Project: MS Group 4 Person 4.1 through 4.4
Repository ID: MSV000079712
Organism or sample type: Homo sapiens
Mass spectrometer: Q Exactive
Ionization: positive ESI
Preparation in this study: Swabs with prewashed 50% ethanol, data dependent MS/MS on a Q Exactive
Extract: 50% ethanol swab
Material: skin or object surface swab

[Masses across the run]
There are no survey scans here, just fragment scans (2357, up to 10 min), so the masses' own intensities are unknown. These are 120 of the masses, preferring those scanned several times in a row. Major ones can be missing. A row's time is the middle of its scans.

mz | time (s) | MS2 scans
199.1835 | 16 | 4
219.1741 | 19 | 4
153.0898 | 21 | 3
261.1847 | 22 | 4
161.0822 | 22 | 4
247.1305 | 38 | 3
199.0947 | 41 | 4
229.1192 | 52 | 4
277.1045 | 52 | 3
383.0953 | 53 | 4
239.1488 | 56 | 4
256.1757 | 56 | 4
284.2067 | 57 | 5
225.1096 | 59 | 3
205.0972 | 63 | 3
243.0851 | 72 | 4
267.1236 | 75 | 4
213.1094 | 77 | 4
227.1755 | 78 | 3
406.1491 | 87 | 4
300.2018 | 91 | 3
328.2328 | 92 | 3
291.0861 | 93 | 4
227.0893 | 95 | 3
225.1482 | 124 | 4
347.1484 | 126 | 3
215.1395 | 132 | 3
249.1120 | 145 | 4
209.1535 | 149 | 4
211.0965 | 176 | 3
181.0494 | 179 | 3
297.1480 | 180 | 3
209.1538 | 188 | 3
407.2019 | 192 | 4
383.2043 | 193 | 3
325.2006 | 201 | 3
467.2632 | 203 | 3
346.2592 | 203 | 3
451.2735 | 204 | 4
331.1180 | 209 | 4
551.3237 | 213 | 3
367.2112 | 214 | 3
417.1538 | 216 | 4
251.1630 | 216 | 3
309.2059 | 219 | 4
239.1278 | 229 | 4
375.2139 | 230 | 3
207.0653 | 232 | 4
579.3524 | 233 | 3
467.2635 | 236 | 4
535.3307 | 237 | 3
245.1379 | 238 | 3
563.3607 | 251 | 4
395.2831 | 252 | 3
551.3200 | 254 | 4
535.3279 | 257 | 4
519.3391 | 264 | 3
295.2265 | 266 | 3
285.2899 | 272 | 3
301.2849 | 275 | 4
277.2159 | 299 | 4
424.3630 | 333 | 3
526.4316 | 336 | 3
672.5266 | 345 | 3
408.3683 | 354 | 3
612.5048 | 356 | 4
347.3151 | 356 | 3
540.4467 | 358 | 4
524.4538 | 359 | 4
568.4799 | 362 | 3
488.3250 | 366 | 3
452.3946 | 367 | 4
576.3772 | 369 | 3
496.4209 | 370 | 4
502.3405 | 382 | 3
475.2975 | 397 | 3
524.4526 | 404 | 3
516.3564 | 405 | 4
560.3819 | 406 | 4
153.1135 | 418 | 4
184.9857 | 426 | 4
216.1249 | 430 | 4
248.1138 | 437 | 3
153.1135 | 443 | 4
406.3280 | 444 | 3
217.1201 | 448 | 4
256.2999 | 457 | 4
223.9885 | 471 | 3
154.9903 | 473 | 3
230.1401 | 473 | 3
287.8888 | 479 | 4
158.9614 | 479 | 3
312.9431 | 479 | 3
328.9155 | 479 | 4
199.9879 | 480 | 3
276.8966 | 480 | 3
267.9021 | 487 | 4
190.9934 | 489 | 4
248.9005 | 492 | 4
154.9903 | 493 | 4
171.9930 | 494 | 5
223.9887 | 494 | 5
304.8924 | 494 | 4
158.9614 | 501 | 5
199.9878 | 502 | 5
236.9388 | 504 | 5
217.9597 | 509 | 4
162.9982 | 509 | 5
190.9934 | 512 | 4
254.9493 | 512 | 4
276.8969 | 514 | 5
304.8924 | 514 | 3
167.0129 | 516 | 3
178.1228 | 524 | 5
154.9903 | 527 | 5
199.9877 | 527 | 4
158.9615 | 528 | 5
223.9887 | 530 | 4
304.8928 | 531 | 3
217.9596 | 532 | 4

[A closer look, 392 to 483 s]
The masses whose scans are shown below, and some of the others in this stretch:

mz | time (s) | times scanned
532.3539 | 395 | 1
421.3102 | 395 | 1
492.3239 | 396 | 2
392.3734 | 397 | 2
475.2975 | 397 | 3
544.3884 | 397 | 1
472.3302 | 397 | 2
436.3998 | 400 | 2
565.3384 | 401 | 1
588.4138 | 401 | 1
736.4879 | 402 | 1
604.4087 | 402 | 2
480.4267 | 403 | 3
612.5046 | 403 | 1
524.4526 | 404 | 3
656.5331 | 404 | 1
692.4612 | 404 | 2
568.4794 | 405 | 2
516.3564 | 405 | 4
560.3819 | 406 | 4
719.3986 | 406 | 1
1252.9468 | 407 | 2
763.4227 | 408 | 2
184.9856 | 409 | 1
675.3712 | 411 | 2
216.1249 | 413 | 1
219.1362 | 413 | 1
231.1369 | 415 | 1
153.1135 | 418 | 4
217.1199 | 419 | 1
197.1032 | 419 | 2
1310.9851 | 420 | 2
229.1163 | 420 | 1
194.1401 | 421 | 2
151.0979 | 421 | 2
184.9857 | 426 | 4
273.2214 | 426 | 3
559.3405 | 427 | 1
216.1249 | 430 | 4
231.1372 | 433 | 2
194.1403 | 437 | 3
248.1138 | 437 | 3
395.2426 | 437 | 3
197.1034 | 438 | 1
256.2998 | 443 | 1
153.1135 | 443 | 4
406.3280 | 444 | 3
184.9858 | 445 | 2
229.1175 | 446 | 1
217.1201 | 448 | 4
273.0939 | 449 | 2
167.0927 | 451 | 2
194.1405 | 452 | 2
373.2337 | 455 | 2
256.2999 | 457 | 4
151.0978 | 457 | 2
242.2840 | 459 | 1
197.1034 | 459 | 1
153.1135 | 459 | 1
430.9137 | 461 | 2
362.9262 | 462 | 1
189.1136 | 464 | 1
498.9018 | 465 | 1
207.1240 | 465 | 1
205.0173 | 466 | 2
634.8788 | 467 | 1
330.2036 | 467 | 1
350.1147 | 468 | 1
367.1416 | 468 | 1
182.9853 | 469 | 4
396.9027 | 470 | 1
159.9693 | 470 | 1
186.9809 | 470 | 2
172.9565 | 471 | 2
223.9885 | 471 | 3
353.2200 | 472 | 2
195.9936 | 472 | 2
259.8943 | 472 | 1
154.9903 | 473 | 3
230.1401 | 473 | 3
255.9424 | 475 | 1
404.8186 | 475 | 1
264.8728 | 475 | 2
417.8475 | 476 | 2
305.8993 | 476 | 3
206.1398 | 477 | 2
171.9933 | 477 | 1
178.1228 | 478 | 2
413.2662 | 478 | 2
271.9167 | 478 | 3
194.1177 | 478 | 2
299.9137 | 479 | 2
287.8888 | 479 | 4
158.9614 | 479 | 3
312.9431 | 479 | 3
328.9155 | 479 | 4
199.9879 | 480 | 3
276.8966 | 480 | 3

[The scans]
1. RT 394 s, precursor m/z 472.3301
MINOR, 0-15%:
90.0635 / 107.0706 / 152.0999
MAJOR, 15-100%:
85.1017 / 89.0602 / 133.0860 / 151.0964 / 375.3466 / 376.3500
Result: [M+NH4]+ of C22H46O7S; a weak lead is 2-[2-(2-hexadecoxyethoxy)ethoxy]ethyl hydrogen sulfate, CCCCCCCCCCCCCCCCOCCOCCOCCOS(=O)(=O)O or something close to it. Class: Organic sulfuric acids and derivatives.
Peaks:
  375.3466 C22H47O4+
  151.0964 C6H15O4+
  133.0860 C6H13O3+
  107.0706 C4H11O3+
  89.0602 C4H9O2+
  85.1017 C6H13+

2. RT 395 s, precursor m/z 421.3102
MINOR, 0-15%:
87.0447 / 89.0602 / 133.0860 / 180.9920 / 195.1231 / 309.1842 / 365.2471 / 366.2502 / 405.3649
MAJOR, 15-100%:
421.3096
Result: Neutral losses: C4H8 to 365.2471. By mass alone: 133.0860 C6H13O3+, 89.0602 C4H9O2+, 87.0447 C4H7O2+. Commonly read as 133.0860 (polyethylene glycol unit), 89.0602 (polyethylene glycol unit), though other structures fit. No formula scored well. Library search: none.

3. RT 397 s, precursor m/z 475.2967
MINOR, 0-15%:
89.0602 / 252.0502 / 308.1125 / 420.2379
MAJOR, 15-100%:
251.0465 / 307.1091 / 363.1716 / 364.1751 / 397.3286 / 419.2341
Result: Ion C28H44O4P+, likely [M+H]+ of C28H43O4P; structure open. Class: Organic phosphoric acids and derivatives.
Peaks:
  419.2341 C24H36O4P+
  363.1716 C20H28O4P+
  307.1091 C16H20O4P+
  251.0465 C12H12O4P+

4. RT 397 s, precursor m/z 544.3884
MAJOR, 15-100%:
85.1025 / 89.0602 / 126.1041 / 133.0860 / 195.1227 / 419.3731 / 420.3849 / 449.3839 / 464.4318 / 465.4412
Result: Neutral losses: SO3 to 464.4318. By mass alone: 89.0602 C4H9O2+. Commonly read as 89.0602 (polyethylene glycol unit), though other structures fit. No formula scored well. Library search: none.

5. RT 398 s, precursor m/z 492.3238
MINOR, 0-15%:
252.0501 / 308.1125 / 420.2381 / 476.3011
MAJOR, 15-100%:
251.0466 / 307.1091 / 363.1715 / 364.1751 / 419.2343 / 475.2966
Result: Elutes with scan 3, and the two masses fit one molecule, C28H43O4P, as [M+H]+ there and [M+NH4]+ here. [M+NH4]+ of C28H43O4P; best candidate, uncertain: bis(2,4-ditert-butylphenyl) hydrogen phosphate, CC(C)(C)c1ccc(OP(=O)(O)Oc2ccc(C(C)(C)C)cc2C(C)(C)C)c(C(C)(C)C)c1. Class: Organic phosphoric acids and derivatives.
Chance of each structure for C28H43O4P [M+NH4]+:
  bis(2,4-ditert-butylphenyl) hydrogen phosphate, CC(C)(C)c1ccc(OP(=O)(O)Oc2ccc(C(C)(C)C)cc2C(C)(C)C)c(C(C)(C)C)c1 (63%)
  bis(2,6-ditert-butylphenyl) hydrogen phosphate, CC(C)(C)c1cccc(C(C)(C)C)c1OP(=O)(O)Oc1c(C(C)(C)C)cccc1C(C)(C)C (4%)
  bis(3,5-ditert-butylphenyl) hydrogen phosphate, CC(C)(C)c1cc(OP(=O)(O)Oc2cc(C(C)(C)C)cc(C(C)(C)C)c2)cc(C(C)(C)C)c1 (3%)
  something else (30%)
Peaks:
  475.2966 C28H44O4P+
  419.2343 C24H36O4P+
  363.1715 C20H28O4P+
  307.1091 C16H20O4P+
  251.0466 C12H12O4P+

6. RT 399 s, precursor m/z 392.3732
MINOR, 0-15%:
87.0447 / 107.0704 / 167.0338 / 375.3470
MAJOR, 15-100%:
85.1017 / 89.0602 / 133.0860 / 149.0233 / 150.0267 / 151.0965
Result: Best ion formula, uncertain: C22H50NO4+.
Chance of each structure for C22H46O4 [M+NH4]+:
  2-[2-(2-hexadecoxyethoxy)ethoxy]ethanol, CCCCCCCCCCCCCCCCOCCOCCOCCO (23%)
  something else (77%)
Peaks:
  375.3470 C22H47O4+
  151.0965 C6H15O4+
  107.0704 C4H11O3+
  87.0447 C4H7O2+
  85.1017 C6H13+

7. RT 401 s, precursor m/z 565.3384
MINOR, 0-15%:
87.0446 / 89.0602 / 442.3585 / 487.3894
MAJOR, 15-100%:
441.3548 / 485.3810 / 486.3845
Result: Ion C26H54NaO9S+, likely [M+Na]+ of C26H54O9S; structure open. Class: Organic sulfuric acids and derivatives. This ion alone may not settle the call.
Peaks:
  485.3810 C26H54NaO6+
  441.3548 C24H50NaO5+
  89.0602 C4H9O2+
  87.0446 C4H7O2+

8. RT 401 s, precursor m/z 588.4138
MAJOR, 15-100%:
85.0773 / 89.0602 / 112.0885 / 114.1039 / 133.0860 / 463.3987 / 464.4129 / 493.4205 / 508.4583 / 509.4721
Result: Neutral losses: SO3 to 508.4583. By mass alone: 89.0602 C4H9O2+. Commonly read as 89.0602 (polyethylene glycol unit), though other structures fit. No formula scored well. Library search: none.

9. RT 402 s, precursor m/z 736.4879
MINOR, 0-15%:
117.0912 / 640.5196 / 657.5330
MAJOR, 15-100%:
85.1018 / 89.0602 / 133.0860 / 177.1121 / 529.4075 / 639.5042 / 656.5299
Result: [M+NH4]+ of C34H70O13S; a weak lead is CCCCCCCCCCCCCCCCOCCOCCOCCOCCOCCOCCOCCOCCOCCOS(=O)(=O)O or something close to it.
Peaks:
  639.5042 C34H71O10+
  177.1121 C8H17O4+
  133.0860 C6H13O3+
  117.0912 C6H13O2+
  89.0602 C4H9O2+
  85.1018 C6H13+

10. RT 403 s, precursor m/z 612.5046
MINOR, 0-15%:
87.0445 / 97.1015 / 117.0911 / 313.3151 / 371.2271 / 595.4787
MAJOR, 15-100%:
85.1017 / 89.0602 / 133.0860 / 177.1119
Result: [M+NH4]+ of C32H66O9; a weak lead is CCCCCCCCCCCCCCCCOCCOCCOCCOCCOCCOCCOCCOCCO or something close to it. Class: Organooxygen compounds.
Chance of each structure for C32H66O9 [M+NH4]+:
  CCCCCCCCCCCCCCCCOCCOCCOCCOCCOCCOCCOCCOCCO (33%)
  something else (67%)
Peaks:
  595.4787 C32H67O9+
  371.2271 C16H35O9+
  117.0911 C6H13O2+
  97.1015 C7H13+
  87.0445 C4H7O2+
  85.1017 C6H13+

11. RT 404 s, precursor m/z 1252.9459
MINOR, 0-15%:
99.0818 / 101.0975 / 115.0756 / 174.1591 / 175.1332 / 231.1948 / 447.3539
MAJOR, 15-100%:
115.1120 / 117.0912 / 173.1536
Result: By mass alone: 117.0912 C6H13O2+, 115.1120 C7H15O+, 115.0756 C6H11O2+. No formula scored well. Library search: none.

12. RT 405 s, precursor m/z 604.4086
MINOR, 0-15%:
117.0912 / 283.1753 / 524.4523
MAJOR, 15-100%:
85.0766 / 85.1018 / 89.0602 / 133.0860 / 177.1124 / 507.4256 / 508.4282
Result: [M+NH4]+ of C28H58O10S; a weak lead is CCCCCCCCCCCCCCCCOCCOCCOCCOCCOCCOCCOS(=O)(=O)O or something close to it. Class: Organic sulfuric acids and derivatives.
Peaks:
  507.4256 C28H59O7+
  283.1753 C12H27O7+
  177.1124 C8H17O4+
  133.0860 C6H13O3+
  117.0912 C6H13O2+
  89.0602 C4H9O2+
  85.1018 C6H13+

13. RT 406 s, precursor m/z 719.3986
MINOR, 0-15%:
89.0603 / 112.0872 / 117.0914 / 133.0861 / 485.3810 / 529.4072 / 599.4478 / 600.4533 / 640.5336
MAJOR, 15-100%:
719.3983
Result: By mass alone: 133.0861 C6H13O3+, 117.0914 C6H13O2+, 89.0603 C4H9O2+. Commonly read as 133.0861 (polyethylene glycol unit), 89.0603 (polyethylene glycol unit), though other structures fit. No formula scored well. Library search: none.

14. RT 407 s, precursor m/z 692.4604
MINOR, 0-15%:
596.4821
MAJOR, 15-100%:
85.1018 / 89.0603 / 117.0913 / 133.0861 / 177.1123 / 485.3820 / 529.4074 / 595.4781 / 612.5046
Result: Best ion formula, uncertain: C35H66NO12+. This spectrum alone may not be enough to confirm it.
Chance of each structure for C35H62O12 [M+NH4]+:
  CCCCCCCCc1ccc(OCCOCCOCCOCCOCCOCCOCCOCCOCCOCCC(=O)O)cc1 (10%)
  CCCCCCCCc1ccc(OCCOCCOCCOCCOCCOCCOCCOCCOCCOCC(=O)OC)cc1 (3%)
  something else (87%)
Peaks:
  485.3820 C28H53O6+
  177.1123 C8H17O4+
  133.0861 C6H13O3+
  117.0913 C6H13O2+
  89.0603 C4H9O2+
  85.1018 C6H13+

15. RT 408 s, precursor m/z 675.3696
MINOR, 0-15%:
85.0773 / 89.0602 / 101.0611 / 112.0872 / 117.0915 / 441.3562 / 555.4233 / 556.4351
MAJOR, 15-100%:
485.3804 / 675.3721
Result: By mass alone: 117.0915 C6H13O2+, 89.0602 C4H9O2+. Commonly read as 89.0602 (polyethylene glycol unit), though other structures fit. No formula scored well. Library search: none.

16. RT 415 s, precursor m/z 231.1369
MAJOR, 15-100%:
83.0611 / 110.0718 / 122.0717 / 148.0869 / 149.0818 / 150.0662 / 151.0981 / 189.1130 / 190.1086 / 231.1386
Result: By mass alone: 148.0869 C8H10N3+, 83.0611 C4H7N2+. No formula scored well. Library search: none.

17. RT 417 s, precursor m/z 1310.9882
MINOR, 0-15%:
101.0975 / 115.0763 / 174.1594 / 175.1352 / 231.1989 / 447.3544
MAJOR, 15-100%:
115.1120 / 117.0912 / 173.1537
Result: By mass alone: 117.0912 C6H13O2+, 115.1120 C7H15O+. No formula scored well. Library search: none.

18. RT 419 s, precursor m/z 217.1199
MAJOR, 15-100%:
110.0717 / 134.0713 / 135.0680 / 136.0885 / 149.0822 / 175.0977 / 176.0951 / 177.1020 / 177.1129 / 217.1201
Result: Best ion formula, uncertain: C10H13N6+. This spectrum alone may not be enough to confirm it.

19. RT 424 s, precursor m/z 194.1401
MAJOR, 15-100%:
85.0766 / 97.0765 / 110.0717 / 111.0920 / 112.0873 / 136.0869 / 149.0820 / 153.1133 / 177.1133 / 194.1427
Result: Neutral losses: NH3 to 177.1133, C2H7N to 149.0820. Tentative formulas, best first: C9H16N5+, score 0.89. Top candidate: [M+H]+ of C9H15N5. Assuming C9H16N5+: fragment formulas: 153.1133 C7H13N4+, 149.0820 C7H9N4+, 136.0869 C7H10N3+, 112.0873 C5H10N3+, 111.0920 C6H11N2+, 110.0717 C5H8N3+, 97.0765 C5H9N2+, 85.0766 C4H9N2+. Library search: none.

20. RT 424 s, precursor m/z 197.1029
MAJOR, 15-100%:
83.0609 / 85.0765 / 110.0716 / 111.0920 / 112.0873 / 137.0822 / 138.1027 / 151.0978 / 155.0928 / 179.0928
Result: Ion C8H13N4O2+, likely [M+H]+ of C8H12N4O2; structure open.
Chance of each structure for C8H12N4O2 [M+H]+:
  2-acetamido-3-(1H-imidazol-5-yl)propanamide, CC(=O)NC(Cc1cnc[nH]1)C(N)=O (9%)
  N-acetyl-2-amino-3-(1H-imidazol-5-yl)propanamide, CC(=O)NC(=O)C(N)Cc1cnc[nH]1 (6%)
  CC(=N)NC(Cc1cnc[nH]1)C(=O)O (in silico) (3%)
  something else (82%)
Peaks:
  179.0928 C8H11N4O+
  155.0928 C6H11N4O+
  151.0978 C7H11N4+
  138.1027 C7H12N3+
  137.0822 C6H9N4+
  112.0873 C5H10N3+
  111.0920 C6H11N2+
  110.0716 C5H8N3+
  85.0765 C4H9N2+
  83.0609 C4H7N2+

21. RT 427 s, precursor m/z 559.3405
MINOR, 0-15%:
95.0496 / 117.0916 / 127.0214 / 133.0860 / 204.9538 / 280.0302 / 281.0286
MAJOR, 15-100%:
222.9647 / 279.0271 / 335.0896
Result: By mass alone: 133.0860 C6H13O3+, 117.0916 C6H13O2+, 95.0496 C6H7O+. Tentative formulas, best first: C29H52O8P+, score 0.13. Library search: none.

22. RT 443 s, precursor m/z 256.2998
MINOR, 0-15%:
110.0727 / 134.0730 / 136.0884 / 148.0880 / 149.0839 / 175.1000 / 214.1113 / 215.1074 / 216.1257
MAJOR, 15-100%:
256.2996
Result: No formula scored well. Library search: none.

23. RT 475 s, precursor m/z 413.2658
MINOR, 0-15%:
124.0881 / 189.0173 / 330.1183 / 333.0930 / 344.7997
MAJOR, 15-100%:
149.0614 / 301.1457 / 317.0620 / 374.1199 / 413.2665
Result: Best ion formula, uncertain: C24H38NaO4+. A better scan would help confirm this.

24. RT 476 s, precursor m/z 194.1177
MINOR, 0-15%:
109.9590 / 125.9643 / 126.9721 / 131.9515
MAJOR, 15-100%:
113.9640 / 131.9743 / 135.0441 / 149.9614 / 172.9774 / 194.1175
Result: Best ion formula, uncertain: C11H16NO2+. Much of the strong signal is not assigned to this ion.

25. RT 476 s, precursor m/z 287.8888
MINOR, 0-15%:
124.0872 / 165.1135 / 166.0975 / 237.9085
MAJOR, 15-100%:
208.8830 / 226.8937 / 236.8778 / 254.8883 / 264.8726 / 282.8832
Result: Likely inorganic or metal-containing ion.

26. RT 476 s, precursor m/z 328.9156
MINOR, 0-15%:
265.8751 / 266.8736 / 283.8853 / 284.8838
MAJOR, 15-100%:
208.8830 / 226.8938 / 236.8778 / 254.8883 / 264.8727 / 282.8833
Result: Likely inorganic or metal-containing ion.

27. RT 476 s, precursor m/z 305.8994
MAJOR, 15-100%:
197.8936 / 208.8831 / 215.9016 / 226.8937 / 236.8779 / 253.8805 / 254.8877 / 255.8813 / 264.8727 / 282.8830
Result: Likely inorganic or metal-containing ion.

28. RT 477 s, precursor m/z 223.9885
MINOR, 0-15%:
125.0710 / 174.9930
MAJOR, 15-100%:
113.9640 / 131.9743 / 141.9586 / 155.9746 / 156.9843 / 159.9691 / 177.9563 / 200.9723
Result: Likely inorganic or metal-containing ion.

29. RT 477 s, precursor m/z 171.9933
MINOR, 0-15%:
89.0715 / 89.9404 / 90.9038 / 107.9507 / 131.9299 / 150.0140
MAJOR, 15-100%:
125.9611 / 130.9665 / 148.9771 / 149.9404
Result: Likely inorganic or metal-containing ion.

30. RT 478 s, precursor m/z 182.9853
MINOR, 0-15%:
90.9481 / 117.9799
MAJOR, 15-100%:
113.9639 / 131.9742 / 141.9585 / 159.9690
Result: Likely inorganic or metal-containing ion.

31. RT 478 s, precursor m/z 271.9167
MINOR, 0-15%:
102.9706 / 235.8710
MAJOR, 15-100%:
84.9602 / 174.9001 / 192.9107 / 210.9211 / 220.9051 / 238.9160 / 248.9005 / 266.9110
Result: Likely inorganic or metal-containing ion.

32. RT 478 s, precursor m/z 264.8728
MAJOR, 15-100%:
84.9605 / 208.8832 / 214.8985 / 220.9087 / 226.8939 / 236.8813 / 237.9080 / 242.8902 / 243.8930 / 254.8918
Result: Likely inorganic or metal-containing ion.

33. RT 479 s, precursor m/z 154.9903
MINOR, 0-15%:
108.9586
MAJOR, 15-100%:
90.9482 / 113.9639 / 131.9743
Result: Likely inorganic or metal-containing ion.

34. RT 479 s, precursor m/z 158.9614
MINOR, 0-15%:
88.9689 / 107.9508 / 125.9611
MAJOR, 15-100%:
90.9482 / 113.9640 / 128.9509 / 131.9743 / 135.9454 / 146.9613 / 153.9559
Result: Likely salt cluster ion.

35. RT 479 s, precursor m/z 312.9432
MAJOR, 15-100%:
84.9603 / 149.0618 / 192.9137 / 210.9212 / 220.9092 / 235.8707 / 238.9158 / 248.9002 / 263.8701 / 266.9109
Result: Likely inorganic or metal-containing ion.

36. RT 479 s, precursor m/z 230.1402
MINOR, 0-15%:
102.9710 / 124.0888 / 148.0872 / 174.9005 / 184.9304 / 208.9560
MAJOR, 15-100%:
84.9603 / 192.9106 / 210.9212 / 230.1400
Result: Best ion formula, uncertain: C12H16N5+.

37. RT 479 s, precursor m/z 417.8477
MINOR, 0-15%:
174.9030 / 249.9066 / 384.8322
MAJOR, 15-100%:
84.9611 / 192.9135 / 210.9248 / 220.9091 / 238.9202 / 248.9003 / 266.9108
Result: Likely inorganic or metal-containing ion.

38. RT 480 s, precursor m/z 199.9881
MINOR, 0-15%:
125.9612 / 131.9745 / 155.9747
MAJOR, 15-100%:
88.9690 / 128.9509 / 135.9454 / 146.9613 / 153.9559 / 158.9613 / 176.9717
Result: Likely inorganic or metal-containing ion.

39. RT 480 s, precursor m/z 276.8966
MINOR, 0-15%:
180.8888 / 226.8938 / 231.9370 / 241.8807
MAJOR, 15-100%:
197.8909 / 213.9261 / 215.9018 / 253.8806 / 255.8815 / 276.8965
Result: Likely inorganic or metal-containing ion.

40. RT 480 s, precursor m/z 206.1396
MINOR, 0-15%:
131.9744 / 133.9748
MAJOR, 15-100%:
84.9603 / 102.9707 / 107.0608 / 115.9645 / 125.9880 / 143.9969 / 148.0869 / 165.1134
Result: Best ion formula, uncertain: C9H20NO4+. This spectrum alone may not be enough to confirm it. Much of the strong signal is not assigned to this ion.

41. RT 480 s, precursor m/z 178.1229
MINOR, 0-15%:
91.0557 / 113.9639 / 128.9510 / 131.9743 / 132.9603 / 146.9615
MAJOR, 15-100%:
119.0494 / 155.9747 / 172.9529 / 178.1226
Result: Best ion formula, uncertain: C11H16NO+. Much of the strong signal is not assigned to this ion.

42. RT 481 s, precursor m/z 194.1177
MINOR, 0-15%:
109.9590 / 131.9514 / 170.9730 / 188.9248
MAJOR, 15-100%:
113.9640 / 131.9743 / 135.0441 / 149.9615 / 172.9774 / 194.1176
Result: Best ion formula, uncertain: C11H16NO2+. Much of the strong signal is not assigned to this ion.

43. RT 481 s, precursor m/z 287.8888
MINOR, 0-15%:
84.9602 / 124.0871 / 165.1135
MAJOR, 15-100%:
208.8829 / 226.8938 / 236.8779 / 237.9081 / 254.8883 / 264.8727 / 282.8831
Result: Likely inorganic or metal-containing ion.

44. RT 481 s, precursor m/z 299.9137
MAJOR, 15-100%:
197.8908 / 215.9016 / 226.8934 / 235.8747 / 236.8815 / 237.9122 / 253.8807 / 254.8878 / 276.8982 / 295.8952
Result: Likely inorganic or metal-containing ion.

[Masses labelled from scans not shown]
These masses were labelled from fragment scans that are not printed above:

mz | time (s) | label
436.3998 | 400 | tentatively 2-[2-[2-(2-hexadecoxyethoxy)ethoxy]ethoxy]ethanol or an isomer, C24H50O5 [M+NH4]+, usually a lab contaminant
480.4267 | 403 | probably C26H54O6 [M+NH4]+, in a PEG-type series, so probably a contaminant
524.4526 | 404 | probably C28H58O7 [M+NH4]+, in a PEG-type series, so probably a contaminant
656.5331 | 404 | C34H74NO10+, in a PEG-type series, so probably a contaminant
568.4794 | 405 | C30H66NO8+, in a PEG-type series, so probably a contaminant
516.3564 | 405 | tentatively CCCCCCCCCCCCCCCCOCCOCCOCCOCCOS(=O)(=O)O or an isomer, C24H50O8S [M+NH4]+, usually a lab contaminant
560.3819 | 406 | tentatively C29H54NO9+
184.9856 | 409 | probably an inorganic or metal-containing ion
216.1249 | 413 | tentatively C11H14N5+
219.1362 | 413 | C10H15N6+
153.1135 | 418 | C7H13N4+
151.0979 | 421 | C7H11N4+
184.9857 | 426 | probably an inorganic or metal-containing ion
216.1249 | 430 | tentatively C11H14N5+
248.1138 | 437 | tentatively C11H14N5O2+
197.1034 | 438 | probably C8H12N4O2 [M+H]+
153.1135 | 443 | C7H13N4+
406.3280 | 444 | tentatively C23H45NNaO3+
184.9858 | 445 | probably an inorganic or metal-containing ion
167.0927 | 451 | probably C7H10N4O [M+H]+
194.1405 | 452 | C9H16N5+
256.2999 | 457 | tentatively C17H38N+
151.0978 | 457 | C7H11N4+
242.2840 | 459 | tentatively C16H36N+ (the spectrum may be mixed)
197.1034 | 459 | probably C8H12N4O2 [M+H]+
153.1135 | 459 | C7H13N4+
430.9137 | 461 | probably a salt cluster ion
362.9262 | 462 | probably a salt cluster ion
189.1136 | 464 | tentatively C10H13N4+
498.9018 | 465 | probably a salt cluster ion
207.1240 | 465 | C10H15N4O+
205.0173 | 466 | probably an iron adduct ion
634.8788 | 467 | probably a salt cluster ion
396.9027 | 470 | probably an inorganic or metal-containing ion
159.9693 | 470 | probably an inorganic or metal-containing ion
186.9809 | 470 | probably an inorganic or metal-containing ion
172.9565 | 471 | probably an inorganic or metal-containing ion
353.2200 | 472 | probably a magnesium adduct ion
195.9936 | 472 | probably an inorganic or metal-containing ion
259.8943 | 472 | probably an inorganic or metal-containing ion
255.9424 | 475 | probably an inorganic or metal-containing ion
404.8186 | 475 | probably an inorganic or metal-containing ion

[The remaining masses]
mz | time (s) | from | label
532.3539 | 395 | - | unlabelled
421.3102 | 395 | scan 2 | unlabelled
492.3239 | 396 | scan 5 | tentatively bis(2,4-ditert-butylphenyl) hydrogen phosphate, C28H43O4P [M+NH4]+, usually a lab contaminant
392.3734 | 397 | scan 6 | tentatively C22H50NO4+, in a PEG-type series, so probably a contaminant
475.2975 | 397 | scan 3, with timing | probably [M+H]+ of the molecule that gives 492.3239 (C28H43O4P), usually a lab contaminant
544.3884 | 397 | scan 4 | unlabelled
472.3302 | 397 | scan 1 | tentatively 2-[2-(2-hexadecoxyethoxy)ethoxy]ethyl hydrogen sulfate or an isomer, C22H46O7S [M+NH4]+, usually a lab contaminant
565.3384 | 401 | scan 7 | probably C26H54O9S [M+Na]+
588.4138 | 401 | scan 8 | unlabelled
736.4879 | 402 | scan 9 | tentatively CCCCCCCCCCCCCCCCOCCOCCOCCOCCOCCOCCOCCOCCOCCOS(=O)(=O)O or an isomer, C34H70O13S [M+NH4]+, usually a lab contaminant
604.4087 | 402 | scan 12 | tentatively CCCCCCCCCCCCCCCCOCCOCCOCCOCCOCCOCCOS(=O)(=O)O or an isomer, C28H58O10S [M+NH4]+, usually a lab contaminant
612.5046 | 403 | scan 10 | tentatively CCCCCCCCCCCCCCCCOCCOCCOCCOCCOCCOCCOCCOCCO or an isomer, C32H66O9 [M+NH4]+, usually a lab contaminant
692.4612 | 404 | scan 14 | tentatively C35H66NO12+
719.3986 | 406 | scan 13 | unlabelled
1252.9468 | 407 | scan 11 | unlabelled
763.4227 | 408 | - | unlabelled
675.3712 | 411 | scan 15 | unlabelled
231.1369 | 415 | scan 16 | unlabelled
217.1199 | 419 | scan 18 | tentatively C10H13N6+
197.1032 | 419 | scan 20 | probably C8H12N4O2 [M+H]+
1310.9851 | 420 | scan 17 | unlabelled
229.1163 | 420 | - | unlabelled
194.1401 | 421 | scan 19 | unlabelled
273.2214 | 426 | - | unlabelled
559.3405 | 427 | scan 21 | unlabelled
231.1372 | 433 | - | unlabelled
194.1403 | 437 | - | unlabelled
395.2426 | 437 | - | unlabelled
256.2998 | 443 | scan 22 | unlabelled
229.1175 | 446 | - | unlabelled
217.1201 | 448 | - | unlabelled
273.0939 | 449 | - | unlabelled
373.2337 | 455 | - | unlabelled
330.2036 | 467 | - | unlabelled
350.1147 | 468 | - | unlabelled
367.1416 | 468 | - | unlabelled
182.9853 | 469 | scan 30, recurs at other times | probably an inorganic or metal-containing ion (perhaps background, or a peak's tail)
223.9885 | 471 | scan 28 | probably an inorganic or metal-containing ion
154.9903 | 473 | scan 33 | probably an inorganic or metal-containing ion
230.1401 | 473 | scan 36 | tentatively C12H16N5+
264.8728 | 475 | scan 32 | probably an inorganic or metal-containing ion
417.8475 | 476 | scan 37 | probably an inorganic or metal-containing ion
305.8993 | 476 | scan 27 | probably an inorganic or metal-containing ion
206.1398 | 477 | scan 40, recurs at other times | tentatively C9H20NO4+ (the spectrum may be mixed) (perhaps background, or a peak's tail)
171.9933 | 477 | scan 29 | probably an inorganic or metal-containing ion
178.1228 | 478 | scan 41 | tentatively C11H16NO+ (the spectrum may be mixed)
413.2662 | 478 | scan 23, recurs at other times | tentatively C24H38NaO4+ (perhaps background, or a peak's tail)
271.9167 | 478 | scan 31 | probably an inorganic or metal-containing ion
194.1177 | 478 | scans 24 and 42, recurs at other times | tentatively C11H16NO2+ (the spectrum may be mixed) (perhaps background, or a peak's tail)
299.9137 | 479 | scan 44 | probably an inorganic or metal-containing ion
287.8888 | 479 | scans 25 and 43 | probably an inorganic or metal-containing ion
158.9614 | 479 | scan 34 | probably a salt cluster ion
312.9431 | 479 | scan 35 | probably an inorganic or metal-containing ion
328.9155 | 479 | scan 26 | probably an inorganic or metal-containing ion
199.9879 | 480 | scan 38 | probably an inorganic or metal-containing ion
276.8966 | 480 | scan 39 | probably an inorganic or metal-containing ion

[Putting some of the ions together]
- At 396 s, 2 masses probably come from one molecule, tentatively bis(2,4-ditert-butylphenyl) hydrogen phosphate (C28H43O4P), usually a lab contaminant: 492.3239 [M+NH4]+ and 475.2975 [M+H]+.